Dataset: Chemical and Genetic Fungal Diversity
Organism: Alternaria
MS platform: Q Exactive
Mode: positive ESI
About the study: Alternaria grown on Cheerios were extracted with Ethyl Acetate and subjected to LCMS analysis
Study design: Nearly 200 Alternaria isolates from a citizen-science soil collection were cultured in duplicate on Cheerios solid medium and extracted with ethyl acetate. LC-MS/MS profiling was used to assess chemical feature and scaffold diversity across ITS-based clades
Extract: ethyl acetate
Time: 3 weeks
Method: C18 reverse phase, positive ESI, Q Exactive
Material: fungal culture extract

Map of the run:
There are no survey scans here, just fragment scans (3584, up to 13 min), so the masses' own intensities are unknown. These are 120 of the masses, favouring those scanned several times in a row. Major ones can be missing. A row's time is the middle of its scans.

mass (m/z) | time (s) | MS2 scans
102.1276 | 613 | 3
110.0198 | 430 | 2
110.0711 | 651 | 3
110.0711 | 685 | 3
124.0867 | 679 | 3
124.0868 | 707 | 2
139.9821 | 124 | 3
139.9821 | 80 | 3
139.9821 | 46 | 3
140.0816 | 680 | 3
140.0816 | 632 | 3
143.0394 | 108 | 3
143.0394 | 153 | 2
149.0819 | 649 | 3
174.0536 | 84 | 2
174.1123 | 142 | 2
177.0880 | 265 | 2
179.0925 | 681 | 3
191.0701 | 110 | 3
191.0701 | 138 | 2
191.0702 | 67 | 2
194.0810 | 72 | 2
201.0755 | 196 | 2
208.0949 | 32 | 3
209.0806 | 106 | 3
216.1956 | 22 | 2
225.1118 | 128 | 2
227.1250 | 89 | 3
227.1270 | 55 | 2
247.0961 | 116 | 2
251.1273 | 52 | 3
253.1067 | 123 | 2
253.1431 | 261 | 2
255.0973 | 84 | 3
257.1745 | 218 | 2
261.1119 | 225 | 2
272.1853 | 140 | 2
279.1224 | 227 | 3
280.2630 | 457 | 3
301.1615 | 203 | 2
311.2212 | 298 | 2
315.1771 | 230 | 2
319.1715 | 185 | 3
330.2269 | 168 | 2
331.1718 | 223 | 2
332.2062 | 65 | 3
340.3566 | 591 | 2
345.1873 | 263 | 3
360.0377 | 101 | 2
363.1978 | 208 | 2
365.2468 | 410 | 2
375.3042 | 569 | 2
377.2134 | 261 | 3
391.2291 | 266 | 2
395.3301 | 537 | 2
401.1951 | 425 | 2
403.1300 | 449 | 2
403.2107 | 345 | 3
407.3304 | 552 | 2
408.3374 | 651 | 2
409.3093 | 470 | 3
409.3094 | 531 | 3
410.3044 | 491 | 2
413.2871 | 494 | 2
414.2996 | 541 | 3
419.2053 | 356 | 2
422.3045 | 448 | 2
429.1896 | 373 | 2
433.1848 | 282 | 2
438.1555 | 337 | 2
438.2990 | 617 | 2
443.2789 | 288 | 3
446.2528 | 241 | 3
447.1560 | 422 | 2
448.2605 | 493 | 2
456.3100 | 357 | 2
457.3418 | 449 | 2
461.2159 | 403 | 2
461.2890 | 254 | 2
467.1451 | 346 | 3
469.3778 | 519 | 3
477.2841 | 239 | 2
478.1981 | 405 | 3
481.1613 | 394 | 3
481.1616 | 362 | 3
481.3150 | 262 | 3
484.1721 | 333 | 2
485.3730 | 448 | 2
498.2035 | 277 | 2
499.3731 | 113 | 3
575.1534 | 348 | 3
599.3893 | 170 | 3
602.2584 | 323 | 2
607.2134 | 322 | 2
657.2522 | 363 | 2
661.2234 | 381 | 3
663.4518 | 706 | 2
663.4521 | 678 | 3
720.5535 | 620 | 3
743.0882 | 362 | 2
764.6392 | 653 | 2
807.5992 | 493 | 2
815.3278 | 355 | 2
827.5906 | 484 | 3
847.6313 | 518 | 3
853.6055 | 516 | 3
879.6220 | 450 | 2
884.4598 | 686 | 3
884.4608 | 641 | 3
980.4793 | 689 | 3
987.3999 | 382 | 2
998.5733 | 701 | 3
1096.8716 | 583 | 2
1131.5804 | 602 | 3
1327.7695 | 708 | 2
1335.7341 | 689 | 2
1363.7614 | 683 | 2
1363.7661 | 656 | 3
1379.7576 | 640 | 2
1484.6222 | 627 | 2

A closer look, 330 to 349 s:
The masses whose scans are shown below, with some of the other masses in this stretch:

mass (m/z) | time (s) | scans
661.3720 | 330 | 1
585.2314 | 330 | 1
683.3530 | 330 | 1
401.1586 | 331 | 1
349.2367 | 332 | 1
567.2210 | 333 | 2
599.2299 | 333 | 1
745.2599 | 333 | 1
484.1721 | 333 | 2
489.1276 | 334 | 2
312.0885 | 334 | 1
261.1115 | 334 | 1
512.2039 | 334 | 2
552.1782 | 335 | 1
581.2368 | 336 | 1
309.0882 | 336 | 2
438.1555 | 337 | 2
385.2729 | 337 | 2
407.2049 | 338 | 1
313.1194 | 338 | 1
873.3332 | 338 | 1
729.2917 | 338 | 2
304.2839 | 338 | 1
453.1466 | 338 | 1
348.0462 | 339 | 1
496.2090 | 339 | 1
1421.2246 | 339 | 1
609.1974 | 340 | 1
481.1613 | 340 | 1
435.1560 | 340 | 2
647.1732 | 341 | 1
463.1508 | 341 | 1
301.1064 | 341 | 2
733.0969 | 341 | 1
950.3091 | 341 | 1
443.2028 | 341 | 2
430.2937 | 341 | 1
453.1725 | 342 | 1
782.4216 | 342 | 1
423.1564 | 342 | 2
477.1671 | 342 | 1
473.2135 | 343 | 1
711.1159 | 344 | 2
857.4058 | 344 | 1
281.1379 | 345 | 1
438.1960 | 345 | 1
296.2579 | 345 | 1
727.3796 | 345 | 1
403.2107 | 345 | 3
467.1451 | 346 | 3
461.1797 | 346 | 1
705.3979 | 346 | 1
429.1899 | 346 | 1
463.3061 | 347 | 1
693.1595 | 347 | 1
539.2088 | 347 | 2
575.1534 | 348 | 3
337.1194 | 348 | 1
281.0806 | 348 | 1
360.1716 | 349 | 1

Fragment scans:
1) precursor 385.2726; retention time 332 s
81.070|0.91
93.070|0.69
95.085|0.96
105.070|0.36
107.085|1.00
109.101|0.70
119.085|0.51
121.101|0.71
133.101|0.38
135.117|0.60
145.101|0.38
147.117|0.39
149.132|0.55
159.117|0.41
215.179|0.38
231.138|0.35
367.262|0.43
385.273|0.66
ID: Putatively terpestacin (C25H38O4, [M+H-H2O]+): CC1=CCC2(C)C(=O)C(O)=C(C(C)CO)C2CC=C(C)C(O)CCC(C)=CCC1.
Assigned peaks: 81.070 = C6H9+ | 93.070 = C7H9+ | 95.085 = C7H11+ | 105.070 = C8H9+ | 107.085 = C8H11+ | 109.101 = C8H13+ | 119.085 = C9H11+ | 121.101 = C9H13+ | 133.101 = C10H13+ | 135.117 = C10H15+ | 145.101 = C11H13+ | 147.117 = C11H15+ | 149.132 = C11H17+ | 159.117 = C12H15+ | 215.179 = C16H23+ | 231.138 = C15H19O2+ | 367.262 = C25H35O2+ (loss of H2O) | 385.273 = C25H37O3+ (precursor)

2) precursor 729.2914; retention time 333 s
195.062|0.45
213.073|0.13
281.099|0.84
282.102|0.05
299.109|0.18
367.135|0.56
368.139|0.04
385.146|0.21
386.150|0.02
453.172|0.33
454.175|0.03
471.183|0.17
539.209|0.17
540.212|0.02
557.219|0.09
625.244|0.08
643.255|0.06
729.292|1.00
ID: Likely formula C32H50O17 ([M+Na]+, ion C32H50NaO17+). Confidence 1.00.
Assigned peaks: 195.062 = C8H12NaO4+ | 213.073 = C8H14NaO5+ | 281.099 = C12H18NaO6+ | 299.109 = C12H20NaO7+ | 367.135 = C16H24NaO8+ | 385.146 = C16H26NaO9+ | 453.172 = C20H30NaO10+ | 471.183 = C20H32NaO11+ | 539.209 = C24H36NaO12+ | 557.219 = C24H38NaO13+ | 625.244 = C28H42NaO14+ | 643.255 = C28H44NaO15+ (loss of C4H6O2) | 729.292 = C32H50NaO17+ (precursor)
Structure candidates for C32H50O17 [M+Na]+, most likely first: CC(O)CC(=O)OC(C)CC(=O)OC(C)CC(=O)OC(C)CC(=O)OC(C)CC(=O)OC(C)CC(=O)OC(C)CC(=O)OC(C)CC(=O)O (in silico): 0.23 | something else: 0.77

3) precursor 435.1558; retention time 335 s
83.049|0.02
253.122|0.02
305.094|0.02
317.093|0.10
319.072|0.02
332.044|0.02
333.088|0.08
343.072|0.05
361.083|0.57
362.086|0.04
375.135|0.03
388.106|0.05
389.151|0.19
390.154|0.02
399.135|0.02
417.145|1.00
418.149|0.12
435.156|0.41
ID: Likely formula C23H27ClO6 ([M+H]+, ion C23H28ClO6+). Confidence 0.99.
Assigned peaks: 317.093 = C18H18ClO3+ | 333.088 = C18H18ClO4+ | 361.083 = C19H18ClO5+ (loss of C4H10O) | 389.151 = C22H26ClO4+ (loss of CH2O2) | 417.145 = C23H26ClO5+ (loss of H2O) | 435.156 = C23H28ClO6+ (precursor)
Structure candidates for C23H27ClO6 [M+H]+, most likely first: chaetomugilin D, CCC(C)C=CC1=CC2=C(Cl)C(=O)C3(C)OC4(O)C(C)C(C)OC(=O)C4C3C2=CO1: 0.08 | CCC(C)C=CC1=CC2=C(Cl)C(=O)C3OC4(O)C(C)C(C)OC(=O)C4(C)C3C2=CO1: 0.03 | something else: 0.89

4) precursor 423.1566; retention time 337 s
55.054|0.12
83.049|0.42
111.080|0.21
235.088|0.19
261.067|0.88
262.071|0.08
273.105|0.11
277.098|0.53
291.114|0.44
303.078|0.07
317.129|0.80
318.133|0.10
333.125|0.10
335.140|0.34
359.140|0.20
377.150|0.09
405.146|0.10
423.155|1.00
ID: Likely formula C22H27ClO6 ([M+H]+, ion C22H28ClO6+). This scan alone may not settle the call. Confidence 0.79.
Assigned peaks: 55.054 = C4H7+ | 83.049 = C5H7O+ | 111.080 = C7H11O+ | 235.088 = C14H16ClO+ | 261.067 = C15H14ClO2+ | 273.105 = C17H18ClO+ | 277.098 = C16H18ClO2+ | 291.114 = C17H20ClO2+ | 303.078 = C17H16ClO3+ | 317.129 = C19H22ClO2+ | 333.125 = C19H22ClO3+ (loss of C3H6O3) | 335.140 = C19H24ClO3+ (loss of C3H4O3) | 359.140 = C21H24ClO3+ (loss of CH2O2 + H2O) | 377.150 = C21H26ClO4+ (loss of CH2O2) | 405.146 = C22H26ClO5+ (loss of H2O) | 423.155 = C22H28ClO6+ (precursor)

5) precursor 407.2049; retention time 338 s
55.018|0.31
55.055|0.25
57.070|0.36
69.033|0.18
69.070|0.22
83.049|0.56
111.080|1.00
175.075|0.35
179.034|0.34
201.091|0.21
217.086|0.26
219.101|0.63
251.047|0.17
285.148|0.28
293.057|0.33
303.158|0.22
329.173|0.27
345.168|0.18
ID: Likely formula C22H30O7 ([M+H]+, ion C22H31O7+). Confidence 0.94.
Assigned peaks: 55.018 = C3H3O+ | 55.055 = C4H7+ | 57.070 = C4H9+ | 69.033 = C4H5O+ | 69.070 = C5H9+ | 83.049 = C5H7O+ | 111.080 = C7H11O+ | 175.075 = C11H11O2+ | 179.034 = C9H7O4+ | 201.091 = C13H13O2+ | 217.086 = C13H13O3+ | 219.101 = C13H15O3+ | 285.148 = C18H21O3+ | 303.158 = C18H23O4+ | 329.173 = C20H25O4+ (loss of C2H6O3) | 345.168 = C20H25O5+ (loss of C2H6O2)

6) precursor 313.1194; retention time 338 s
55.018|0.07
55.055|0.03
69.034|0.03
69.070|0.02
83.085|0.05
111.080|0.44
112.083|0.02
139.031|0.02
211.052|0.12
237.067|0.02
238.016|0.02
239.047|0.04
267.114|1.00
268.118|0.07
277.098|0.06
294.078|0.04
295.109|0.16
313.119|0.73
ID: Tentative composition C16H22ClO4+. Confidence 0.81.
Assigned peaks: 55.018 = C3H3O+ | 83.085 = C6H11+ | 111.080 = C7H11O+ | 211.052 = C11H12ClO2+ | 239.047 = C12H12ClO3+ (loss of C4H10O) | 267.114 = C15H20ClO2+ (loss of CH2O2) | 277.098 = C16H18ClO2+ (loss of 2 H2O) | 295.109 = C16H20ClO3+ (loss of H2O) | 313.119 = C16H22ClO4+ (precursor)
Structure candidates for C16H21ClO4 [M+H]+, most likely first: CCC(C)C=CC1=CC2=C(Cl)C(=O)C(C)(O)C(O)C2CO1 (in silico): 0.10 | something else: 0.90

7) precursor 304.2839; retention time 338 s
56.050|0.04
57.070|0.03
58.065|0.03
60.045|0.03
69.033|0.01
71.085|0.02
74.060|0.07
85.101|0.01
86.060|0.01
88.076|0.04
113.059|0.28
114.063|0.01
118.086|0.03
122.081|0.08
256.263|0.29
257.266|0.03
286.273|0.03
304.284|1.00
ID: Ion formula C17H38NO3+; adduct and structure open. Confidence 0.99. Class: Organonitrogen compounds.
Assigned peaks: 56.050 = C3H6N+ | 57.070 = C4H9+ | 58.065 = C3H8N+ | 60.045 = C2H6NO+ | 71.085 = C5H11+ | 74.060 = C3H8NO+ | 85.101 = C6H13+ | 86.060 = C4H8NO+ | 88.076 = C4H10NO+ | 113.059 = C6H9O2+ | 118.086 = C5H12NO2+ | 122.081 = C4H12NO3+ | 256.263 = C16H34NO+ (loss of CH4O2) | 286.273 = C17H36NO2+ (loss of H2O) | 304.284 = C17H38NO3+ (precursor)

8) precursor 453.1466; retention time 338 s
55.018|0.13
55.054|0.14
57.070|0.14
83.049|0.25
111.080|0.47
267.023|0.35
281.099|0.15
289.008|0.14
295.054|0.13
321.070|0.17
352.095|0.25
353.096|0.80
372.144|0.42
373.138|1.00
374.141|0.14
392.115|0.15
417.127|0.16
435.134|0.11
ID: Likely iron adduct ion: FeC17H35NO7S+. Confidence 0.57.

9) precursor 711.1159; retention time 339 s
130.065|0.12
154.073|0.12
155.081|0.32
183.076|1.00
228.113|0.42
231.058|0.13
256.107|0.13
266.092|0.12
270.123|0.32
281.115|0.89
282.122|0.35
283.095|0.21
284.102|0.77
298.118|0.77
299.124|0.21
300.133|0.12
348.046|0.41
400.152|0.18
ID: Ion formula C21H29N8O16P2+; adduct and structure open. Confidence 1.00.

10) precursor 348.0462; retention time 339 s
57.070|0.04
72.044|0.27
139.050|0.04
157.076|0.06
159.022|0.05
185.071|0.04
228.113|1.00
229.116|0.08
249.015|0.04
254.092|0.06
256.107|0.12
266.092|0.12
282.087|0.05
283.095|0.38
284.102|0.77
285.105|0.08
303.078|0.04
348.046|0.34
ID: Tentative composition C15H14N3O3S2+. Confidence 0.51.
Assigned peaks: 72.044 = C3H6NO+ | 157.076 = C10H9N2+ | 228.113 = C13H14N3O+ | 249.015 = C11H9N2OS2+ (loss of C4H5NO2) | 254.092 = C14H12N3O2+ (loss of CH2OS2) | 256.107 = C14H14N3O2+ (loss of COS2) | 266.092 = C15H12N3O2+ (loss of H2OS2) | 282.087 = C15H12N3O3+ (loss of H2S2) | 283.095 = C15H13N3O3+• | 284.102 = C15H14N3O3+ (loss of S2) | 348.046 = C15H14N3O3S2+ (precursor)

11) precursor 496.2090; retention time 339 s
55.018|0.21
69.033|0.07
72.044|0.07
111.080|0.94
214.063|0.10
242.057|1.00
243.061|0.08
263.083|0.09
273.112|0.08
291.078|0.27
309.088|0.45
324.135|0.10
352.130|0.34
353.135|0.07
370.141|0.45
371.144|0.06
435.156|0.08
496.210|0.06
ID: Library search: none. No formula scored well. By mass alone: 111.080 C7H11O+, 72.044 C3H6NO+, 69.033 C4H5O+, 55.018 C3H3O+.

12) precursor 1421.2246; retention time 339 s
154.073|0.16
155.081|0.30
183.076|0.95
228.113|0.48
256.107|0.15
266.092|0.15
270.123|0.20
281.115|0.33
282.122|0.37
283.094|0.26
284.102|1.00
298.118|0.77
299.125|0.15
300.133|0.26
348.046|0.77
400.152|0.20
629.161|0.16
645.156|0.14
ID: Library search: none. No formula scored well. By mass alone: 155.081 C7H11N2O2+.

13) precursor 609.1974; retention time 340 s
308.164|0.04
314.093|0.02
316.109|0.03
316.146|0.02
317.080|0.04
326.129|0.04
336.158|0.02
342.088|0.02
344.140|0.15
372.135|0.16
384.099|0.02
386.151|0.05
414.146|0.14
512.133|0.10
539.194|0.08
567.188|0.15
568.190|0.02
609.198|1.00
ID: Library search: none. No formula scored well. Neutral losses: C2H2O to 567.188.

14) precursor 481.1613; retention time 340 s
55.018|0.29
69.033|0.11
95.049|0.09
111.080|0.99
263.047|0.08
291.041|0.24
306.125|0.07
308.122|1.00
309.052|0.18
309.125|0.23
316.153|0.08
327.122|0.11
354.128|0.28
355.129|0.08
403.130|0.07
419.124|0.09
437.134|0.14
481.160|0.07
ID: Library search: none. No formula scored well. By mass alone: 111.080 C7H11O+, 95.049 C6H7O+, 69.033 C4H5O+, 55.018 C3H3O+.

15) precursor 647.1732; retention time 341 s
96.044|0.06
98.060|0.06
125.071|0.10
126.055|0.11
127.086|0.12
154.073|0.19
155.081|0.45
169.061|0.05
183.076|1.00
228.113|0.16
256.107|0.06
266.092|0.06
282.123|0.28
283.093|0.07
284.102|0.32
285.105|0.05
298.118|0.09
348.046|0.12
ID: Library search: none. No formula scored well. By mass alone: 169.061 C7H9N2O3+, 155.081 C7H11N2O2+, 127.086 C6H11N2O+, 126.055 C6H8NO2+, 125.071 C6H9N2O+, 98.060 C5H8NO+, 96.044 C5H6NO+.

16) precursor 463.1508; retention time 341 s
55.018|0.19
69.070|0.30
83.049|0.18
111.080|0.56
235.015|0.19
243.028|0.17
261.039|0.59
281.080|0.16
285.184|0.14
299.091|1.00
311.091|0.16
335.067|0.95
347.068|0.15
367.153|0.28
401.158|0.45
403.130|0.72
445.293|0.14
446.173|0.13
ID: Tentative composition C25H28KO6+. Another ion of the same compound would help confirm this. Confidence 0.65.
Assigned peaks: 55.018 = C3H3O+ | 69.070 = C5H9+ | 83.049 = C5H7O+ | 111.080 = C7H11O+ | 235.015 = C13H8KO2+ | 243.028 = C13H7O5+ | 261.039 = C13H9O6+ | 281.080 = C17H13O4+ | 285.184 = C19H25O2+ | 299.091 = C17H15O5+ | 311.091 = C18H15O5+ | 335.067 = C18H16KO4+ | 347.068 = C19H16KO4+ | 367.153 = C22H23O5+ (loss of C3H5KO) | 403.130 = C23H24KO4+ (loss of C2H4O2)

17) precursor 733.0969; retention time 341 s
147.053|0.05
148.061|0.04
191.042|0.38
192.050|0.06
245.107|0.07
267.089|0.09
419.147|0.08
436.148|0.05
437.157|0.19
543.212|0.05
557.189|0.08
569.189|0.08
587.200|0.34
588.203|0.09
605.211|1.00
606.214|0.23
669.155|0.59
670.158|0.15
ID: Ion formula C21H28N8NaO16P2+; adduct and structure open. Another ion of the same compound would help confirm this. Some main peaks are unassigned, so the spectrum may be mixed.

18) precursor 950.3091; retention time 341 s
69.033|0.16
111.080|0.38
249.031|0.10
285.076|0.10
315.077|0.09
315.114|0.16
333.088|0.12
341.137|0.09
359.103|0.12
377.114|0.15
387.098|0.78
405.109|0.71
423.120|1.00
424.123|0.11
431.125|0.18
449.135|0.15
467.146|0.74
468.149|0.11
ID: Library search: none. No formula scored well. By mass alone: 111.080 C7H11O+, 69.033 C4H5O+.

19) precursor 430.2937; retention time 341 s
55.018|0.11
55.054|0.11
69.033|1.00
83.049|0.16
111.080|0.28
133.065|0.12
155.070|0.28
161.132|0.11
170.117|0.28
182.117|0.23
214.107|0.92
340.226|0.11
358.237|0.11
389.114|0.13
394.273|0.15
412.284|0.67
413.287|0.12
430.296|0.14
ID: Ion formula C26H40NO4+; adduct and structure open. Confidence 1.00.
Assigned peaks: 55.018 = C3H3O+ | 55.054 = C4H7+ | 69.033 = C4H5O+ | 83.049 = C5H7O+ | 111.080 = C7H11O+ | 133.065 = C9H9O+ | 155.070 = C8H11O3+ | 161.132 = C12H17+ | 170.117 = C9H16NO2+ | 182.117 = C10H16NO2+ | 214.107 = C10H16NO4+ | 340.226 = C22H30NO2+ (loss of C4H10O2) | 358.237 = C22H32NO3+ (loss of C4H8O) | 394.273 = C26H36NO2+ (loss of 2 H2O) | 412.284 = C26H38NO3+ (loss of H2O) | 430.296 = C26H40NO4+ (precursor)

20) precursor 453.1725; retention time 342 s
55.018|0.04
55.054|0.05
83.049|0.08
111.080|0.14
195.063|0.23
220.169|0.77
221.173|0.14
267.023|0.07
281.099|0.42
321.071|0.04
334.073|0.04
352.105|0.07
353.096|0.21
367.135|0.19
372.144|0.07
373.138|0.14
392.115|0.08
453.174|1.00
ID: Tentative composition C20H30NaO10+. Another ion of the same compound would help confirm this.

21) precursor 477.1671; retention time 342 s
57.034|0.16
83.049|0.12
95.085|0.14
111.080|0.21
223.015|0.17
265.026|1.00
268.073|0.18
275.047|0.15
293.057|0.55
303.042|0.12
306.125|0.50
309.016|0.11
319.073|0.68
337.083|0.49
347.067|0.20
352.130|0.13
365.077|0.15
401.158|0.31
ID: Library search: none. Ranked ion formulas (unconfirmed): C24H30O8P+ 0.14. By mass alone: 111.080 C7H11O+, 95.085 C7H11+, 83.049 C5H7O+, 57.034 C3H5O+.

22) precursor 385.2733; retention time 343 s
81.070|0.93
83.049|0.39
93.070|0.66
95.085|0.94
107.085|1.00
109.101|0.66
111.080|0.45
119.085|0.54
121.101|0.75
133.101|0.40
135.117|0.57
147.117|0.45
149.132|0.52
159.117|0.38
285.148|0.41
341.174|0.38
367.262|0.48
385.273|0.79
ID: Ion formula C25H37O3+; adduct and structure open. Confidence 1.00.
Assigned peaks: 81.070 = C6H9+ | 83.049 = C5H7O+ | 93.070 = C7H9+ | 95.085 = C7H11+ | 107.085 = C8H11+ | 109.101 = C8H13+ | 111.080 = C7H11O+ | 119.085 = C9H11+ | 121.101 = C9H13+ | 133.101 = C10H13+ | 135.117 = C10H15+ | 147.117 = C11H15+ | 149.132 = C11H17+ | 159.117 = C12H15+ | 285.148 = C18H21O3+ | 367.262 = C25H35O2+ (loss of H2O) | 385.273 = C25H37O3+ (precursor)

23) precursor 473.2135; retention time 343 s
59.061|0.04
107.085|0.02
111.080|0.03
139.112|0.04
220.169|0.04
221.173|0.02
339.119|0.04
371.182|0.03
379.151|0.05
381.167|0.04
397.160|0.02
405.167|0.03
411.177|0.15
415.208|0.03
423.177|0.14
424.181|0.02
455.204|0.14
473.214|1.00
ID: Likely formula C24H34O8 ([M+Na]+, ion C24H34NaO8+). Confidence 0.85.
Assigned peaks: 107.085 = C8H11+ | 111.080 = C7H11O+ | 139.112 = C9H15O+ | 339.119 = C18H20NaO5+ | 371.182 = C20H28NaO5+ | 381.167 = C21H26NaO5+ (loss of C3H8O3) | 411.177 = C22H28NaO6+ (loss of C2H6O2) | 415.208 = C22H32NaO6+ (loss of C2H2O2) | 455.204 = C24H32NaO7+ (loss of H2O) | 473.214 = C24H34NaO8+ (precursor)

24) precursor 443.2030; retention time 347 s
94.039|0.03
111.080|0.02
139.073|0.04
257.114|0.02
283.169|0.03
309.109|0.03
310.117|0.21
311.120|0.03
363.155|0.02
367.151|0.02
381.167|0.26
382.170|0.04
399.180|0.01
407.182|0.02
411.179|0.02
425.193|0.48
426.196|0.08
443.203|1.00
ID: Likely formula C23H32O7 ([M+Na]+, ion C23H32NaO7+). Confidence 0.96.
Assigned peaks: 111.080 = C7H11O+ | 139.073 = C6H12NaO2+ | 257.114 = C14H18NaO3+ | 283.169 = C19H23O2+ | 309.109 = C17H18NaO4+ | 310.117 = C17H19NaO4+• | 367.151 = C20H24NaO5+ (loss of C3H8O2) | 381.167 = C21H26NaO5+ (loss of C2H6O2) | 425.193 = C23H30NaO6+ (loss of H2O) | 443.203 = C23H32NaO7+ (precursor)

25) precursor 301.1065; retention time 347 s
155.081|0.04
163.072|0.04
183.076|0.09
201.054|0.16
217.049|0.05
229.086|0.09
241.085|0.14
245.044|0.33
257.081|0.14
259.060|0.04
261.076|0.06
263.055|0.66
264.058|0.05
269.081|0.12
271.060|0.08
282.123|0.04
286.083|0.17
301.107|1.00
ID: Likely formula C17H16O5 ([M+H]+, ion C17H17O5+). Confidence 0.79.
Assigned peaks: 201.054 = C12H9O3+ | 217.049 = C12H9O4+ (loss of C5H8O) | 229.086 = C14H13O3+ (loss of C3H4O2) | 241.085 = C15H13O3+ (loss of C2H4O2) | 245.044 = C13H9O5+ (loss of C4H8) | 257.081 = C15H13O4+ (loss of C2H4O) | 259.060 = C14H11O5+ (loss of C3H6) | 261.076 = C14H13O5+ (loss of C3H4) | 269.081 = C16H13O4+ (loss of CH4O) | 271.060 = C15H11O5+ (loss of C2H6) | 286.083 = C16H14O5+• | 301.107 = C17H17O5+ (precursor)

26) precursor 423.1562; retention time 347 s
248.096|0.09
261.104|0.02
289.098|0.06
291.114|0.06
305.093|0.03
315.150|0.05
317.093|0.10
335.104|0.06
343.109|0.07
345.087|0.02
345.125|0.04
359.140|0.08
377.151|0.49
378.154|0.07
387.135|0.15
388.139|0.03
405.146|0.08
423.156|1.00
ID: Likely formula C22H27ClO6 ([M+H]+, ion C22H28ClO6+). Confidence 0.95.
Assigned peaks: 248.096 = C15H17ClO+• | 261.104 = C16H18ClO+ | 289.098 = C17H18ClO2+ | 291.114 = C17H20ClO2+ | 305.093 = C17H18ClO3+ | 315.150 = C20H24ClO+ | 317.093 = C18H18ClO3+ | 335.104 = C18H20ClO4+ (loss of C4H8O2) | 343.109 = C20H20ClO3+ | 345.087 = C19H18ClO4+ | 345.125 = C20H22ClO3+ (loss of C2H6O3) | 359.140 = C21H24ClO3+ (loss of CH2O2 + H2O) | 377.151 = C21H26ClO4+ (loss of CH2O2) | 387.135 = C22H24ClO4+ (loss of 2 H2O) | 405.146 = C22H26ClO5+ (loss of H2O) | 423.156 = C22H28ClO6+ (precursor)

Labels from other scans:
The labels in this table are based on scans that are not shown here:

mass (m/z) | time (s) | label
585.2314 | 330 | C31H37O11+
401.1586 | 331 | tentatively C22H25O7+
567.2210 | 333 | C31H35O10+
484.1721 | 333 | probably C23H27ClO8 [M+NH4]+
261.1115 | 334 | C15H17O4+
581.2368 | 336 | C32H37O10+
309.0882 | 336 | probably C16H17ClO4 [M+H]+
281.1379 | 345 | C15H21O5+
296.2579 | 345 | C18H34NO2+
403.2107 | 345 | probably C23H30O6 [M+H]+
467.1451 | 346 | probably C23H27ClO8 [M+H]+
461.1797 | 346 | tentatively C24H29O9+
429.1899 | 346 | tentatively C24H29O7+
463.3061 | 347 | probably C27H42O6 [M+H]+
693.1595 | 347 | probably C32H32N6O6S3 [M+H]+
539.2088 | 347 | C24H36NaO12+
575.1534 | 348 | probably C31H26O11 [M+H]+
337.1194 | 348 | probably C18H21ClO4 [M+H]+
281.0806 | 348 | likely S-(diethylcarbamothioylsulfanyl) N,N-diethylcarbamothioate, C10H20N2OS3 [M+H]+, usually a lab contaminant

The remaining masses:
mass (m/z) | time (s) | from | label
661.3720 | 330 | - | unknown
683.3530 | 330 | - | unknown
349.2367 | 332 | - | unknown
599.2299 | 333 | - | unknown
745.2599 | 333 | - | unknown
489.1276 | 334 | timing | probably [M+Na]+ of the molecule that gives 484.1721 (C23H27ClO8)
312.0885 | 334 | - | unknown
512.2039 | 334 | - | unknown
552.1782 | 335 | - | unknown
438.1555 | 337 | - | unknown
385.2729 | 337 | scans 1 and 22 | putatively terpestacin, C25H38O4 [M+H-H2O]+
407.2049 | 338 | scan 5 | probably C22H30O7 [M+H]+
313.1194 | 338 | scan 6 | tentatively C16H22ClO4+
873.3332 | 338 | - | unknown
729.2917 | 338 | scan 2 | probably C32H50O17 [M+Na]+
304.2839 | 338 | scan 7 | C17H38NO3+
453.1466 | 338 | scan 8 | probably an iron adduct ion
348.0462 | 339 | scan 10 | tentatively C15H14N3O3S2+
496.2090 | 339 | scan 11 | unknown
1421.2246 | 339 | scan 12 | unknown
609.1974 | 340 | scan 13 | unknown
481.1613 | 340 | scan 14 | unknown
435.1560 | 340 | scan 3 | probably C23H27ClO6 [M+H]+
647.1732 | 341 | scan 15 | unknown
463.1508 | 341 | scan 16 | tentatively C25H28KO6+
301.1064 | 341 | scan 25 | probably C17H16O5 [M+H]+
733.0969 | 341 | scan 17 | probably C21H28N8NaO16P2+ (the spectrum may be mixed)
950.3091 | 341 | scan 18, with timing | probably [2M+NH4]+ of the molecule that gives 467.1451 (C23H27ClO8)
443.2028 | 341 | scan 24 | probably C23H32O7 [M+Na]+
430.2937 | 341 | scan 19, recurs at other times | C26H40NO4+ (perhaps background, or a peak's tail)
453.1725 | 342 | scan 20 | tentatively C20H30NaO10+
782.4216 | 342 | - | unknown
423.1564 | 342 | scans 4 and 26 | probably C22H27ClO6 [M+H]+
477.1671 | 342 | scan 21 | unknown
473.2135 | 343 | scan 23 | probably C24H34O8 [M+Na]+
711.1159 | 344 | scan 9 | C21H29N8O16P2+
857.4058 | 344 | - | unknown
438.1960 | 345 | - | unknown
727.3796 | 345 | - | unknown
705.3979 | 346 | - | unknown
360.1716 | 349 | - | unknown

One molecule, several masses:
- At 333 s, 2 masses probably come from one molecule, C23H27ClO8: 484.1721 [M+NH4]+ and 489.1276 [M+Na]+.
- At 346 s, 2 masses probably come from one molecule, C23H27ClO8: 467.1451 [M+H]+ and 950.3091 [2M+NH4]+.